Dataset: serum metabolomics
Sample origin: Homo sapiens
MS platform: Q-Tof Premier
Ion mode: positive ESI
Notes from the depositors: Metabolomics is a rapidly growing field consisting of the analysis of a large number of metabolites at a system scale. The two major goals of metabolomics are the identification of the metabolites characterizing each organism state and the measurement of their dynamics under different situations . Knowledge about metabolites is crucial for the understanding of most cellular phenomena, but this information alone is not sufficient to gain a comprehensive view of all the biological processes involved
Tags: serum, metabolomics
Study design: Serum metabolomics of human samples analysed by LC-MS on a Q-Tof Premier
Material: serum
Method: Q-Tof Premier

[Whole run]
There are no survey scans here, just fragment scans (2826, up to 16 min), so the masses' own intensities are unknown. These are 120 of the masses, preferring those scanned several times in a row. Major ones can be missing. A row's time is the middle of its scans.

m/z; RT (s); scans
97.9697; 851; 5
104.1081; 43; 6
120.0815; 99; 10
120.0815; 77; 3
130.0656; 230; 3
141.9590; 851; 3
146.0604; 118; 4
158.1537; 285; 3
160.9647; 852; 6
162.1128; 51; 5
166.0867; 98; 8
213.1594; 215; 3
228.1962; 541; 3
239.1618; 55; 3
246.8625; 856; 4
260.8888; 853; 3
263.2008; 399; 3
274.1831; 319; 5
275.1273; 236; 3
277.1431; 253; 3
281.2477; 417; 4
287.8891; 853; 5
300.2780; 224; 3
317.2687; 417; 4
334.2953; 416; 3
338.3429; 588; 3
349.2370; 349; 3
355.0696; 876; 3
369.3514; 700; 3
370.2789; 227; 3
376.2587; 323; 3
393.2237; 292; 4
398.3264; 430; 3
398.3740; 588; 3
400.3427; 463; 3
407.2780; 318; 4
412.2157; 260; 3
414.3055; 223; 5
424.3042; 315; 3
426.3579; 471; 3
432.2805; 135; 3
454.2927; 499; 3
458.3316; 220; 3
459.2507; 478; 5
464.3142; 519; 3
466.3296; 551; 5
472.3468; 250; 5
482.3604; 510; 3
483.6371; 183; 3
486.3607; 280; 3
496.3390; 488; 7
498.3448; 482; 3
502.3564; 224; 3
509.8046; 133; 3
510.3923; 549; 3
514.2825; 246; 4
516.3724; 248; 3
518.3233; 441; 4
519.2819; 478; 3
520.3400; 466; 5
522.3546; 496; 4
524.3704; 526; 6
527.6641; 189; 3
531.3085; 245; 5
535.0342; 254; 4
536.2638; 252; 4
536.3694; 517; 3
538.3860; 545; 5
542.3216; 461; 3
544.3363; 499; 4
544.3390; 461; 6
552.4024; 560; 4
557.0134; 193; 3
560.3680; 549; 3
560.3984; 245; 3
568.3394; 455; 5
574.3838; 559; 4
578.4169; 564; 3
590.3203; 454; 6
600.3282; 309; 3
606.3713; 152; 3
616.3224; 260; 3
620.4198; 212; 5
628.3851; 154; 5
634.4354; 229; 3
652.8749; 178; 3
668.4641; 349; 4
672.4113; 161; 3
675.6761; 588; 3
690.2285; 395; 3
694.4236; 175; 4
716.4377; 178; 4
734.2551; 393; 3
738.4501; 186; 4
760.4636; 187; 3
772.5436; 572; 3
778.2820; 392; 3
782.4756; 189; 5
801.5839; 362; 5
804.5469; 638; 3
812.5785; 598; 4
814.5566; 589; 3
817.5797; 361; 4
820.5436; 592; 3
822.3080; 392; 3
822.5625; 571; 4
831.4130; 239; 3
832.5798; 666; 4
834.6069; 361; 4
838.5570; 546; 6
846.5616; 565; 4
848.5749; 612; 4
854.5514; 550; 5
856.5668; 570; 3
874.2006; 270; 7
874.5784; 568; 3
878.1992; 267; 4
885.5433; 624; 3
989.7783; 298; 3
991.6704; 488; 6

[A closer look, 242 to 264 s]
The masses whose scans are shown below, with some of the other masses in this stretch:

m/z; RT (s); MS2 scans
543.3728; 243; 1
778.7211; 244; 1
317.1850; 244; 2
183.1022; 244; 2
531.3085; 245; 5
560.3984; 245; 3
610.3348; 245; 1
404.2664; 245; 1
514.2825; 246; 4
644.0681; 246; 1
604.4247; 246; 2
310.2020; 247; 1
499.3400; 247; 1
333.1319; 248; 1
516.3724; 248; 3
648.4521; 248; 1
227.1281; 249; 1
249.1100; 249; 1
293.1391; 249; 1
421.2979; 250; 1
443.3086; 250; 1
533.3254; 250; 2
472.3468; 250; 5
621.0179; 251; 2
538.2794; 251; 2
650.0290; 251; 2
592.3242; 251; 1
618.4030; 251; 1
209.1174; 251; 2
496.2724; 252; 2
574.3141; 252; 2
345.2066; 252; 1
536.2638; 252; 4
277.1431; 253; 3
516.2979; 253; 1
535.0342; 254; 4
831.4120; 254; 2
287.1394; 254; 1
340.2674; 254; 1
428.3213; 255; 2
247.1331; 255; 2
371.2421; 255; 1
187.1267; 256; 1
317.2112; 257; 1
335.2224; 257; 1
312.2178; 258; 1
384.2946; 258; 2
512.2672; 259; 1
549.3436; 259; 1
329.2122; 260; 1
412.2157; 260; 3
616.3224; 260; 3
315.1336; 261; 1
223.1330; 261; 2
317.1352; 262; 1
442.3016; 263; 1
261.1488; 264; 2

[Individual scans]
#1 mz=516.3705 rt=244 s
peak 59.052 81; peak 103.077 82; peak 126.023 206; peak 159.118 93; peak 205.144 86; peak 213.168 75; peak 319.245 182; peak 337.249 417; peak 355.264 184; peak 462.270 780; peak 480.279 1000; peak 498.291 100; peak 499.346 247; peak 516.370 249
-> Precursor loses NH3 to 499.346. Low-mass fragments fit 159.118 C12H15+, 103.077 C5H11O2+. No confident formula. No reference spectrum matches.

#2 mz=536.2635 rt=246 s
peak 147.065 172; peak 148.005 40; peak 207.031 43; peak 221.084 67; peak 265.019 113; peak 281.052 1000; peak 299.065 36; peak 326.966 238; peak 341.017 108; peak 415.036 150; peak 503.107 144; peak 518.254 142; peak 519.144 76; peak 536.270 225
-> The ion is C26H43NNaO7S+. Estimated probability 0.98. Likely class: Steroids and steroid derivatives. Another ion of the same compound would help confirm this.
Assigned peaks:
- 147.065 C6H11O4+
- 148.005 C2H7NNaO3S+
- 221.084 C9H17O4S+
- 265.019 C12H9O5S+
- 518.254 C26H41NNaO6S+ (loss of H2O)
- 536.270 C26H43NNaO7S+ precursor

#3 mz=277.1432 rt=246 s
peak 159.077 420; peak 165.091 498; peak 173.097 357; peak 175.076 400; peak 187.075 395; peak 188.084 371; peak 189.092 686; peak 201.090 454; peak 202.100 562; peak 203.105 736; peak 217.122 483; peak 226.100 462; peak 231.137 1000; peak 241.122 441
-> The ion is C16H21O4+. Estimated probability 1.00.
Structure candidates for C16H20O4 [M+H]+, most likely first:
- CC(=CCC1=C(C)C(=O)C(C)=C(C)C1=O)CCC(=O)O 14%
- CC1=C(C)C(=O)C(CCC2(C)CCC(=O)O2)=C(C)C1=O 9%
- C=CCC1=C(C)C(=O)C(C(C)(C)CC(=O)O)=C(C)C1=O 4%
- something else 73%
Assigned peaks:
- 165.091 C10H13O2+ (loss of C6H8O2)
- 173.097 C12H13O+ (loss of C4H8O3)
- 175.076 C11H11O2+ (loss of C5H10O2)
- 187.075 C12H11O2+ (loss of C4H10O2)
- 189.092 C12H13O2+ (loss of C4H8O2)
- 217.122 C14H17O2+ (loss of C2H4O2)
- 231.137 C15H19O2+ (loss of CH2O2)
- 241.122 C16H17O2+ (loss of 2 H2O)

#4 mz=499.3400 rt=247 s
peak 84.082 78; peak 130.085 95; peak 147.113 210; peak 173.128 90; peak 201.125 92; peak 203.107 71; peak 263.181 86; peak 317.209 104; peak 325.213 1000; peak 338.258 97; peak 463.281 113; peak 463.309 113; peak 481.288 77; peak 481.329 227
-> The ion is C31H47O5+.

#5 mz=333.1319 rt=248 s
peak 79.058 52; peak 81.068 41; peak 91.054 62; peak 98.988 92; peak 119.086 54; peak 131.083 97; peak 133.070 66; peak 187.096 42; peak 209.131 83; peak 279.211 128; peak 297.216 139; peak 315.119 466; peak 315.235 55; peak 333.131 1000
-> Low-mass fragments fit 119.086 C9H11+, 91.054 C7H7+. No confident formula. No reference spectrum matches.

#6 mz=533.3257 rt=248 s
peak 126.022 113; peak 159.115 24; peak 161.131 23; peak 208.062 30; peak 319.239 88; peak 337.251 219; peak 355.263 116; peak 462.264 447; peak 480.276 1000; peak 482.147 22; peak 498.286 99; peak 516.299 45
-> Tentative composition C26H49N2O7S+. Another ion of the same compound would help confirm this. Estimated probability 0.74.
Assigned peaks:
- 126.022 C2H8NO3S+
- 319.239 C19H31N2O2+
- 480.276 C26H42NO5S+ (loss of 2 H2O + NH3)
- 498.286 C26H44NO6S+ (loss of H2O + NH3)
- 516.299 C26H46NO7S+ (loss of NH3)

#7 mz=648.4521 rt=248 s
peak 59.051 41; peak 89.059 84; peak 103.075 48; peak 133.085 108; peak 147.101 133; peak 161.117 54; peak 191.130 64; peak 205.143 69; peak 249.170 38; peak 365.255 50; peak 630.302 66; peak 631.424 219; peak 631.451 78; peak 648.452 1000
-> Low-mass fragments fit 89.059 C4H9O2+. Often a marker: 89.059 (polyethylene glycol unit); isomers are possible. No confident formula. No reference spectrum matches.

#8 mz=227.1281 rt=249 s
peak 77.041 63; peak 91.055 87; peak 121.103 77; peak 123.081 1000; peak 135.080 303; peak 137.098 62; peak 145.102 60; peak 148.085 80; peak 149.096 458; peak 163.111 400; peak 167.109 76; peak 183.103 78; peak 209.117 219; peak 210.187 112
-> Ion C12H19O4+, likely [M+H]+ of C12H18O4; structure open. Estimated probability 0.80.
Structure candidates for C12H18O4 [M+H]+, most likely first:
- 12-hydroxyjasmonic acid, O=C(O)CC1CCC(=O)C1CC=CCCO 10%
- Cc1c(CCC(=O)O)oc(CC(C)O)c1C (in silico) 3%
- something else 87%
Assigned peaks:
- 91.055 C7H7+ (loss of C5H12O4)
- 121.103 C9H13+ (loss of C3H6O4)
- 123.081 C8H11O+ (loss of C4H8O3)
- 135.080 C9H11O+ (loss of C3H8O3)
- 137.098 C9H13O+ (loss of C3H6O3)
- 145.102 C11H13+
- 149.096 C10H13O+ (loss of C2H6O3)
- 163.111 C11H15O+ (loss of CH2O2 + H2O)
- 167.109 C10H15O2+ (loss of C2H4O2)
- 183.103 C10H15O3+ (loss of C2H4O)
- 209.117 C12H17O3+ (loss of H2O)

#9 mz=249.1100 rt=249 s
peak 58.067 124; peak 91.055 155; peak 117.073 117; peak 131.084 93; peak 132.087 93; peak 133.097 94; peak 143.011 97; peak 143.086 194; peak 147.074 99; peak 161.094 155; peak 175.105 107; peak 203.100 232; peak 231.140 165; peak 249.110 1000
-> Appears at about the same time as scan 8, and together they fit one molecule, C12H18O4, as [M+H]+ there and [M+Na]+ here. The ion is then C12H18NaO4+.

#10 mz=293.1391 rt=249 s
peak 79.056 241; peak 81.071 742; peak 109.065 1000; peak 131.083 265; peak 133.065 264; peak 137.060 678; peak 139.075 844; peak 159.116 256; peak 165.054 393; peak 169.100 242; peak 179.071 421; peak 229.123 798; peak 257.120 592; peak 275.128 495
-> The ion is C16H21O5+. Estimated probability 0.99.
Assigned peaks:
- 79.056 C6H7+
- 81.071 C6H9+
- 109.065 C7H9O+ (loss of C9H12O4)
- 133.065 C9H9O+ (loss of C7H12O4)
- 137.060 C8H9O2+ (loss of C8H12O3)
- 139.075 C8H11O2+ (loss of C8H10O3)
- 165.054 C9H9O3+ (loss of C7H12O2)
- 179.071 C10H11O3+ (loss of C6H10O2)
- 229.123 C15H17O2+ (loss of CH2O2 + H2O)
- 257.120 C16H17O3+ (loss of 2 H2O)
- 275.128 C16H19O4+ (loss of H2O)

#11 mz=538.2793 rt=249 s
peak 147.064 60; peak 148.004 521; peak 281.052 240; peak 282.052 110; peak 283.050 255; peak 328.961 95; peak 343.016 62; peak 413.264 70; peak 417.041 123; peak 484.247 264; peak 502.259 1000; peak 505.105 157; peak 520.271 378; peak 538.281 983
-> Ion C26H45NNaO7S+, likely [M+Na]+ of C26H45NO7S; structure open. Estimated probability 0.96. Likely class: Steroids and steroid derivatives.
Structure candidates for C26H45NO7S [M+Na]+, most likely first:
- CC(CCC(=O)NCCS(=O)(=O)O)C1CCC2C3(O)CCC4CC(O)CCC4(C)C3CC(O)C12C 10%
- CC(CCC(=O)NCCS(=O)(=O)O)C1CCC2C3CC(O)C4CC(O)CCC4(C)C3CC(O)C12C 4%
- Taurocholic acid, CC(CCC(=O)NCCS(=O)(=O)O)C1CCC2C3C(O)CC4CC(O)CCC4(C)C3CC(O)C12C 3%
- something else 83%
Assigned peaks:
- 520.271 C26H43NNaO6S+ (loss of H2O)
- 538.281 C26H45NNaO7S+ precursor

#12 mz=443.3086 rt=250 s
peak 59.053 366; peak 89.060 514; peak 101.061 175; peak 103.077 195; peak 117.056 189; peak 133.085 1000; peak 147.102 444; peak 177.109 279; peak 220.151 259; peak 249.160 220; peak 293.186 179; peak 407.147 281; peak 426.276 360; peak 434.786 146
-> Low-mass fragments fit 103.077 C5H11O2+, 101.061 C5H9O2+, 89.060 C4H9O2+. Often a marker: 89.060 (polyethylene glycol unit); isomers are possible. No confident formula. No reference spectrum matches.

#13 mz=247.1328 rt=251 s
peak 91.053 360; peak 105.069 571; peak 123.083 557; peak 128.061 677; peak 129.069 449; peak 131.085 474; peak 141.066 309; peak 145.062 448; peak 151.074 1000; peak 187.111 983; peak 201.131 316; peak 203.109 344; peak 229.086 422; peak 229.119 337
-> The ion is C15H19O3+. Some main peaks are unassigned, so the spectrum may be mixed.

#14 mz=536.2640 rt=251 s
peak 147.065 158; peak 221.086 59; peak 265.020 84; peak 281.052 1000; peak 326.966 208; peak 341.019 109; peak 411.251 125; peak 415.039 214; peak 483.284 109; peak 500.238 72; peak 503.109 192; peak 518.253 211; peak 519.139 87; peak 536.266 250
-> Ion C26H43NNaO7S+, likely [M+Na]+ of C26H43NO7S; structure open. Estimated probability 0.91. Likely class: Steroids and steroid derivatives. Another ion of the same compound would help confirm this.
Assigned peaks:
- 147.065 C6H11O4+
- 221.086 C9H17O4S+
- 411.251 C24H36NaO4+ (loss of C2H7NO3S)
- 518.253 C26H41NNaO6S+ (loss of H2O)
- 536.266 C26H43NNaO7S+ precursor

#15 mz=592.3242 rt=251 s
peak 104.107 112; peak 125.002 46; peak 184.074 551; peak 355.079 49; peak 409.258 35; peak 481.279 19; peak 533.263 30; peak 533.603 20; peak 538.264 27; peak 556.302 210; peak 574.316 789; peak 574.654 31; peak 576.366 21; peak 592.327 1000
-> Ion C28H51NO10P+, likely [M+H]+ of C28H50NO10P; structure open. Estimated probability 0.87. Likely class: Fatty Acyls.
Structure candidates for C28H50NO10P [M+H]+, most likely first:
- 2-(prostaglandin E2)-glycero-3-phosphocholine, CCCCCC(O)C=CC1C(O)CC(=O)C1CC=CCCCC(=O)OC(CO)COP(=O)([O-])OCC[N+](C)(C)C 21%
- 2-(prostaglandin H2)-glycero-3-phosphocholine, CCCCCC(O)C=CC1C2CC(OO2)C1CC=CCCCC(=O)OC(CO)COP(=O)([O-])OCC[N+](C)(C)C 15%
- something else 64%
Assigned peaks:
- 104.107 C5H14NO+
- 125.002 C2H6O4P+
- 184.074 C5H15NO4P+
- 355.079 C12H20O10P+
- 409.258 C23H37O6+ (loss of C5H14NO4P)
- 556.302 C28H47NO8P+ (loss of 2 H2O)
- 574.316 C28H49NO9P+ (loss of H2O)
- 592.327 C28H51NO10P+ precursor

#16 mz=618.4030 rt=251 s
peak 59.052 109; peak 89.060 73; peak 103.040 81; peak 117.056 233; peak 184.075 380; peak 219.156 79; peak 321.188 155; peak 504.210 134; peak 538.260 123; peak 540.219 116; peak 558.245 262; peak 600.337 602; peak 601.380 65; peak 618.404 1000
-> Precursor loses NH3 to 601.380. Low-mass fragments fit 103.040 C4H7O3+, 89.060 C4H9O2+. No confident formula. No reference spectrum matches.

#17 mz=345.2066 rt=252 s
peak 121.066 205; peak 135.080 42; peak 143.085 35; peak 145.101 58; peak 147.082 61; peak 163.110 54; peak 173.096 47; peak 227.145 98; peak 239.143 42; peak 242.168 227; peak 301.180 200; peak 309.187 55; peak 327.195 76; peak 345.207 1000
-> Ion C21H29O4+, likely [M+H]+ of C21H28O4; structure open. Estimated probability 0.85. Likely class: Steroids and steroid derivatives.
Structure candidates, most likely first:
- CC12CCC(=O)CC1=CCC1C2=CCC2(C)C1CCC2(O)C(=O)CO as [M+H]+ 22%
- 21-hydroxypregn-4-ene-3,11,20-trione, CC12CCC(=O)C=C1CCC1C2C(=O)CC2(C)C(C(=O)CO)CCC12 as [M+H]+ 18%
- Hydrocortisone, CC12CCC(=O)C=C1CCC1C2C(O)CC2(C)C1CCC2(O)C(=O)CO as [M+H-H2O]+ 10%
- 21-Deoxycortisone, CC(=O)C1(O)CCC2C3CCC4=CC(=O)CCC4(C)C3C(=O)CC21C as [M+H]+ 5%
- CC12CCC=CC1=CCC1C2C(=O)CC2(C)C1CCC2(O)C(=O)CO as [M+H]+ 4%
- something else 41%
Assigned peaks:
- 121.066 C8H9O+
- 143.085 C11H11+
- 145.101 C11H13+
- 147.082 C10H11O+ (loss of C11H18O3)
- 173.096 C12H13O+ (loss of C9H16O3)
- 227.145 C16H19O+ (loss of C5H10O3)
- 239.143 C17H19O+ (loss of C4H10O3)
- 301.180 C19H25O3+ (loss of C2H4O)
- 309.187 C21H25O2+ (loss of 2 H2O)
- 327.195 C21H27O3+ (loss of H2O)
- 345.207 C21H29O4+ precursor

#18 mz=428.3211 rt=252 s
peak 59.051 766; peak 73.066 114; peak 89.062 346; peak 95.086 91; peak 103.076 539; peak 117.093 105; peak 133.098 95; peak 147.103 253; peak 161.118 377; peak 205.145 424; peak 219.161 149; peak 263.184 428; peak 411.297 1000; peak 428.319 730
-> Precursor loses NH3 to 411.297. Low-mass fragments fit 117.093 C6H13O2+, 95.086 C7H11+. No confident formula. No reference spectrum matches.

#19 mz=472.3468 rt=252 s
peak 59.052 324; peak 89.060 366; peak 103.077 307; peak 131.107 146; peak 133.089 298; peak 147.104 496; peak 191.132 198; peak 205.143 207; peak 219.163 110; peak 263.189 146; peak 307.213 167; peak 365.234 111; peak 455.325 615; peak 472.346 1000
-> Precursor loses NH3 to 455.325. Low-mass fragments fit 89.060 C4H9O2+. Often a marker: 89.060 (polyethylene glycol unit); isomers are possible. No confident formula. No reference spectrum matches.

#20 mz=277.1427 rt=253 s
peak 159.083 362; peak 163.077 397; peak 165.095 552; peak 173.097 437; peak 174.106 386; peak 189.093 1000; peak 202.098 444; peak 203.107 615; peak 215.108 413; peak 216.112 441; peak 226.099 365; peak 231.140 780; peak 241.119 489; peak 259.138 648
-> Precursor loses CH2O2 to 231.140. No confident formula. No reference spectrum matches.

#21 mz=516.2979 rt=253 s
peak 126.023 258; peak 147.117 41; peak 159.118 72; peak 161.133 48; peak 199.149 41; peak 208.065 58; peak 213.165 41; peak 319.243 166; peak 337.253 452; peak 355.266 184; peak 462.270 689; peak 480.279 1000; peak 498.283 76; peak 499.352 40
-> Comes out with scan 11, and the two masses fit one molecule, C26H45NO7S, as [M+Na]+ there and [M+H]+ here. C26H45NO7S, [M+H]+: taurohyocholic acid or an isomer (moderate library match). CC(CCC(=O)NCCS(=O)(=O)O)C1CCC2C3C(O)C(O)C4CC(O)CCC4(C)C3CCC12C The isomer Taurocholic acid (CC(CCC(=O)NCCS(=O)(=O)O)C1CCC2C3C(O)CC4CC(O)CCC4(C)C3CC(O)C12C) fits about as well.
Assigned peaks:
- 126.023 C2H8NO3S+
- 147.117 C11H15+
- 159.118 C12H15+
- 161.133 C12H17+
- 199.149 C15H19+
- 208.065 C7H14NO4S+
- 213.165 C16H21+
- 319.243 C24H31+
- 337.253 C24H33O+
- 462.270 C26H40NO4S+ (loss of 3 H2O)
- 480.279 C26H42NO5S+ (loss of 2 H2O)

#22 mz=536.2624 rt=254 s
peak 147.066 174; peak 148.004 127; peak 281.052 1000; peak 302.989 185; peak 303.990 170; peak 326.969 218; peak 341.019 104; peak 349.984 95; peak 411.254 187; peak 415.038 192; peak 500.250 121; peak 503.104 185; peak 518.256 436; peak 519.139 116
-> Reads as siloxane background ion. Estimated probability 0.95.

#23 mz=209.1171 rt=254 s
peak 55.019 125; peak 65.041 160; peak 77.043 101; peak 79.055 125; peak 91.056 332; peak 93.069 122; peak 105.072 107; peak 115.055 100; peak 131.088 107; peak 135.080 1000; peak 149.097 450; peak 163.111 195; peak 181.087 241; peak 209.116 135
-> Comes out with scan 8, and together they fit one molecule, C12H18O4, as [M+H]+ there and [M+H-H2O]+ here. The ion is then C12H17O3+.
Structure candidates for C12H16O3 [M+H]+, most likely first:
- O=C1CC2CCC(=O)C2CC=CCCO1 6%
- ethyl 6-oxo-2,3,4,5-tetrahydro-1H-indene-3a-carboxylate, CCOC(=O)C12CCCC1=CC(=O)CC2 5%
- something else 89%
Assigned peaks:
- 55.019 C3H3O+ (loss of C9H14O2)
- 79.055 C6H7+ (loss of C6H10O3)
- 91.056 C7H7+ (loss of C5H10O3)
- 115.055 C9H7+
- 135.080 C9H11O+ (loss of C3H6O2)
- 149.097 C10H13O+ (loss of C2H4O2)
- 163.111 C11H15O+ (loss of CH2O2)
- 181.087 C10H13O3+ (loss of C2H4)
- 209.116 C12H17O3+ precursor

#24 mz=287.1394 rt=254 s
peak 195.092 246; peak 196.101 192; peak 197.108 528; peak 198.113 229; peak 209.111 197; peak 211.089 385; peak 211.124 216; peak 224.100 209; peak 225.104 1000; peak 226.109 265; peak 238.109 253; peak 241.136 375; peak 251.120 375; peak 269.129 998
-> Ion C16H19N2O3+, likely [M+H]+ of C16H18N2O3; structure open. Estimated probability 0.82.
Assigned peaks:
- 195.092 C13H11N2+ (loss of C3H8O3)
- 197.108 C13H13N2+ (loss of C3H6O3)
- 211.089 C13H11N2O+ (loss of C3H8O2)
- 211.124 C14H15N2+ (loss of C2H4O3)
- 225.104 C14H13N2O+ (loss of C2H6O2)
- 241.136 C15H17N2O+ (loss of CH2O2)
- 251.120 C16H15N2O+ (loss of 2 H2O)
- 269.129 C16H17N2O2+ (loss of H2O)

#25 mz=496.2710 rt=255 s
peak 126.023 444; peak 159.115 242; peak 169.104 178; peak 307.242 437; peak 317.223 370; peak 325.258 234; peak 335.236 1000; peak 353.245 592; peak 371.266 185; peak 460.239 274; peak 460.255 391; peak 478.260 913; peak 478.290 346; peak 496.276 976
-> [M+H-H2O]+ of C26H43NO7S; a weak lead is 7-oxo-taurodeoxycholate, CC(CCC(=O)NCCS(=O)(=O)O)C1CCC2C3C(=O)CC4CC(O)CCC4(C)C3CC(O)C12C or something close to it. Estimated probability 0.51. Likely class: Steroids and steroid derivatives.
Structure candidates, most likely first:
- 7-oxo-taurodeoxycholate, CC(CCC(=O)NCCS(=O)(=O)O)C1CCC2C3C(=O)CC4CC(O)CCC4(C)C3CC(O)C12C as [M+H-H2O]+ 28%
- CC(CCC(=O)NCCS(=O)(=O)O)C1CCC2C3=CCC4CC(O)CCC4(C)C3CC(=O)C21C as [M+H]+ (in silico) 9%
- something else 63%
Assigned peaks:
- 126.023 C2H8NO3S+
- 307.242 C23H31+
- 325.258 C20H37OS+ (loss of C6H5NO5)
- 335.236 C24H31O+
- 460.255 C26H38NO4S+ (loss of 2 H2O)
- 478.260 C26H40NO5S+ (loss of H2O)
- 496.276 C26H42NO6S+ precursor

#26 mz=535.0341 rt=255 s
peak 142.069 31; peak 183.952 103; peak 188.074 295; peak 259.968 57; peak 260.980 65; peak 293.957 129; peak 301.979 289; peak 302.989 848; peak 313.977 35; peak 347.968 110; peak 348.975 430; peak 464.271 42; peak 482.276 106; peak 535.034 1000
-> Ranked ion formulas (unconfirmed): C14H21N2O16P2+, score 0.09. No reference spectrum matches.

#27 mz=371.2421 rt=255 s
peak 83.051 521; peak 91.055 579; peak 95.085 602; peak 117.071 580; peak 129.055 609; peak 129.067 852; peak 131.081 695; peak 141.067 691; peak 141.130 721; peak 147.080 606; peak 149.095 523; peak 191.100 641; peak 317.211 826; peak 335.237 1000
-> Tentative composition C20H35O6+. Some main peaks are unassigned, so the spectrum may be mixed.

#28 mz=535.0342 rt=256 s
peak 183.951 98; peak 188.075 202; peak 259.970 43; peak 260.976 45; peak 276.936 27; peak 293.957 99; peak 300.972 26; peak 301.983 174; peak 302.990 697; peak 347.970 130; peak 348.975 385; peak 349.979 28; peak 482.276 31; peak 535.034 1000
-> Ranked ion formulas (unconfirmed): C14H21N2O16P2+, score 0.12. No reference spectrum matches.

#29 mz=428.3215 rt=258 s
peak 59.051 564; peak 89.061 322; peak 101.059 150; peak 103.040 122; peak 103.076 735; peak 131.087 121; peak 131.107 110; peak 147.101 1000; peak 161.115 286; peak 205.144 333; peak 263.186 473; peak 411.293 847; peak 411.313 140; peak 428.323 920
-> Ion C20H46NO8+, likely [M+NH4]+ of C20H42O8; structure open. Estimated probability 0.90. Likely class: Organooxygen compounds.
Assigned peaks:
- 89.061 C4H9O2+
- 101.059 C5H9O2+
- 103.040 C4H7O3+
- 103.076 C5H11O2+
- 131.087 C10H11+
- 131.107 C7H15O2+
- 147.101 C7H15O3+
- 205.144 C10H21O4+
- 428.323 C20H46NO8+ precursor

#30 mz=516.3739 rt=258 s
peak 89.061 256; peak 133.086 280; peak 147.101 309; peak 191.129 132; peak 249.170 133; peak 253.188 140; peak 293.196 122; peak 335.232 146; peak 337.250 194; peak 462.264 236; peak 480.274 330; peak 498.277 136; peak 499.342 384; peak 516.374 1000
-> Tentative composition C24H54NO10+. The call may need more than this one scan.

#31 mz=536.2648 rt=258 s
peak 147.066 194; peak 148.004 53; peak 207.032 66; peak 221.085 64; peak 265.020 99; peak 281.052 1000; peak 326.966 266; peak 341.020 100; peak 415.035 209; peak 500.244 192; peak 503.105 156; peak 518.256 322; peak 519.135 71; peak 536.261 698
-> Reads as siloxane background ion. Estimated probability 0.95.

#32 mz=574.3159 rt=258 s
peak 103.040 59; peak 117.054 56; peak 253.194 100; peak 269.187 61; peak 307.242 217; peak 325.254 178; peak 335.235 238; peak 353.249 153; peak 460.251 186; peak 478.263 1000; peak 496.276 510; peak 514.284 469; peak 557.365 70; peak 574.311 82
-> Low-mass fragments fit 117.054 C5H9O3+, 103.040 C4H7O3+. No confident formula. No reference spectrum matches.

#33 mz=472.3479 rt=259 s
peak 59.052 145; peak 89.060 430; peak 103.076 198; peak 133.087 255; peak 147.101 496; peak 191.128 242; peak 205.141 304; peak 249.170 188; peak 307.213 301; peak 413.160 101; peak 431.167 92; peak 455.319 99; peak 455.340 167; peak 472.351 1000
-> Tentative composition C22H50NO9+. The call may need more than this one scan. Estimated probability 0.60.
Structure candidates for C22H46O9 [M+NH4]+, most likely first:
- CCCCCCOCCOCCOCCOCCOCCOCCOCCOCCO 10%
- CCC(C)CCOCCOCCOCCOCCOCCOCCOCCOCCO 4%
- something else 86%
Assigned peaks:
- 89.060 C4H9O2+
- 103.076 C5H11O2+
- 133.087 C6H13O3+
- 147.101 C7H15O3+
- 191.128 C9H19O4+
- 249.170 C12H25O5+
- 472.351 C22H50NO9+ precursor

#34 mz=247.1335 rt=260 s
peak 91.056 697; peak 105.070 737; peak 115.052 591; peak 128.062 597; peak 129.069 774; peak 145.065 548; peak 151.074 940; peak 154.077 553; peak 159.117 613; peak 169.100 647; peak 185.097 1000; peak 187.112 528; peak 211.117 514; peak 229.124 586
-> The ion is C15H19O3+. Estimated probability 1.00.
Assigned peaks:
- 91.056 C7H7+ (loss of C8H12O3)
- 105.070 C8H9+ (loss of C7H10O3)
- 129.069 C10H9+ (loss of C5H10O3)
- 145.065 C10H9O+ (loss of C5H10O2)
- 159.117 C12H15+ (loss of C3H4O3)
- 185.097 C13H13O+ (loss of C2H6O2)
- 187.112 C13H15O+ (loss of C2H4O2)
- 229.124 C15H17O2+ (loss of H2O)

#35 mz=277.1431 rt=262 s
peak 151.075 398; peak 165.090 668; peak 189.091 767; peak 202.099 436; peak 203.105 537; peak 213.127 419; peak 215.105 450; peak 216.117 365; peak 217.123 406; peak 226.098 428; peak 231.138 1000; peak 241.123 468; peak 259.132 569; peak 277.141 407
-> The ion is C16H21O4+. Estimated probability 1.00.
Assigned peaks:
- 151.075 C9H11O2+ (loss of C7H10O2)
- 165.090 C10H13O2+ (loss of C6H8O2)
- 189.091 C12H13O2+ (loss of C4H8O2)
- 213.127 C15H17O+ (loss of CH2O2 + H2O)
- 217.123 C14H17O2+ (loss of C2H4O2)
- 231.138 C15H19O2+ (loss of CH2O2)
- 241.123 C16H17O2+ (loss of 2 H2O)
- 259.132 C16H19O3+ (loss of H2O)
- 277.141 C16H21O4+ precursor

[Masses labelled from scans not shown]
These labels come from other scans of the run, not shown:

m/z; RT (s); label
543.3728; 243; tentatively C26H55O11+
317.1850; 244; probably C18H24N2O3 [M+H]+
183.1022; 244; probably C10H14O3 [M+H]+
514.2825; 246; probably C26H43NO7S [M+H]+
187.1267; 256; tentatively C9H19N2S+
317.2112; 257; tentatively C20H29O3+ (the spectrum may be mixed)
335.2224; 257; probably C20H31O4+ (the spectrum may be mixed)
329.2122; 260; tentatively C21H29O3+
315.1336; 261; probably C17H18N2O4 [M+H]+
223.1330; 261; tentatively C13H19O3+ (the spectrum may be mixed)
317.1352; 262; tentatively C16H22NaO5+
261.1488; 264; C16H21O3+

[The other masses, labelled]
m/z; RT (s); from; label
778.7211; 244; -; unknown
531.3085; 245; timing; probably [M+NH4]+ of the molecule that gives 514.2825 (C26H43NO7S)
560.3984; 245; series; likely a PEG-type polymer or detergent, one of a series with steps of C2H4O
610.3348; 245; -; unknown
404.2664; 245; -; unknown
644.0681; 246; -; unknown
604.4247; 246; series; likely a PEG-type polymer or detergent, one of a series with steps of C2H4O
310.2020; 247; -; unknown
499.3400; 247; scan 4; probably C31H47O5+
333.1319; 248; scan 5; unknown
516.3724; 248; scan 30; tentatively C24H54NO10+, in a PEG-type series, so probably a contaminant
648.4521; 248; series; likely a PEG-type polymer or detergent, one of a series with steps of C2H4O
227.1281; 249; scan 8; probably C12H18O4 [M+H]+
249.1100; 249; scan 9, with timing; probably [M+Na]+ of the molecule that gives 227.1281 (C12H18O4)
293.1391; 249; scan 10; C16H21O5+
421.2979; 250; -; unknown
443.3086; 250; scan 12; unknown
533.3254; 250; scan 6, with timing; probably [M+NH4]+ of the molecule that gives 516.2979 (tentatively taurohyocholic acid or an isomer)
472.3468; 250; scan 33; tentatively C22H50NO9+, in a PEG-type series, so probably a contaminant
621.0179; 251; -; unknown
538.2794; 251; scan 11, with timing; probably [M+Na]+ of the molecule that gives 516.2979 (tentatively taurohyocholic acid or an isomer)
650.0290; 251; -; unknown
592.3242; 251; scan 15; probably C28H50NO10P [M+H]+
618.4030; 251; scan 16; unknown
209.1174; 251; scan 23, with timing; probably [M+H-H2O]+ of the molecule that gives 227.1281 (C12H18O4)
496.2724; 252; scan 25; tentatively 7-oxo-taurodeoxycholate or an isomer, C26H43NO7S [M+H-H2O]+
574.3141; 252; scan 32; unknown
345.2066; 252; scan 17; probably C21H28O4 [M+H]+
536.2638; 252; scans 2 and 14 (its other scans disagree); probably C26H43NO7S [M+Na]+
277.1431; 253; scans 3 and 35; C16H21O4+
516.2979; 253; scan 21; tentatively taurohyocholic acid or an isomer, C26H45NO7S [M+H]+
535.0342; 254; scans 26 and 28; unknown
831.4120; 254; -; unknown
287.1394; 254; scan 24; probably C16H18N2O3 [M+H]+
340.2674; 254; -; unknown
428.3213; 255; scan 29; probably C20H42O8 [M+NH4]+, in a PEG-type series, so probably a contaminant
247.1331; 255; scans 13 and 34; probably C15H19O3+ (the spectrum may be mixed)
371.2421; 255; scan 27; tentatively C20H35O6+ (the spectrum may be mixed)
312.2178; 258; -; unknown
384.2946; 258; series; likely a PEG-type polymer or detergent, one of a series with steps of C2H4O
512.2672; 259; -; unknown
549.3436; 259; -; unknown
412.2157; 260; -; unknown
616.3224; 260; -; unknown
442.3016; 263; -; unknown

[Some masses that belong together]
- At 246 s, 2 masses probably come from one molecule, C26H43NO7S: 514.2825 [M+H]+ and 531.3085 [M+NH4]+.
- At 249 s, 3 masses probably come from one molecule, C12H18O4: 227.1281 [M+H]+, 249.1100 [M+Na]+ and 209.1174 [M+H-H2O]+.
- At 253 s, 3 masses probably come from one molecule, tentatively taurohyocholic acid or an isomer (C26H45NO7S): 516.2979 [M+H]+, 538.2794 [M+Na]+ and 533.3254 [M+NH4]+.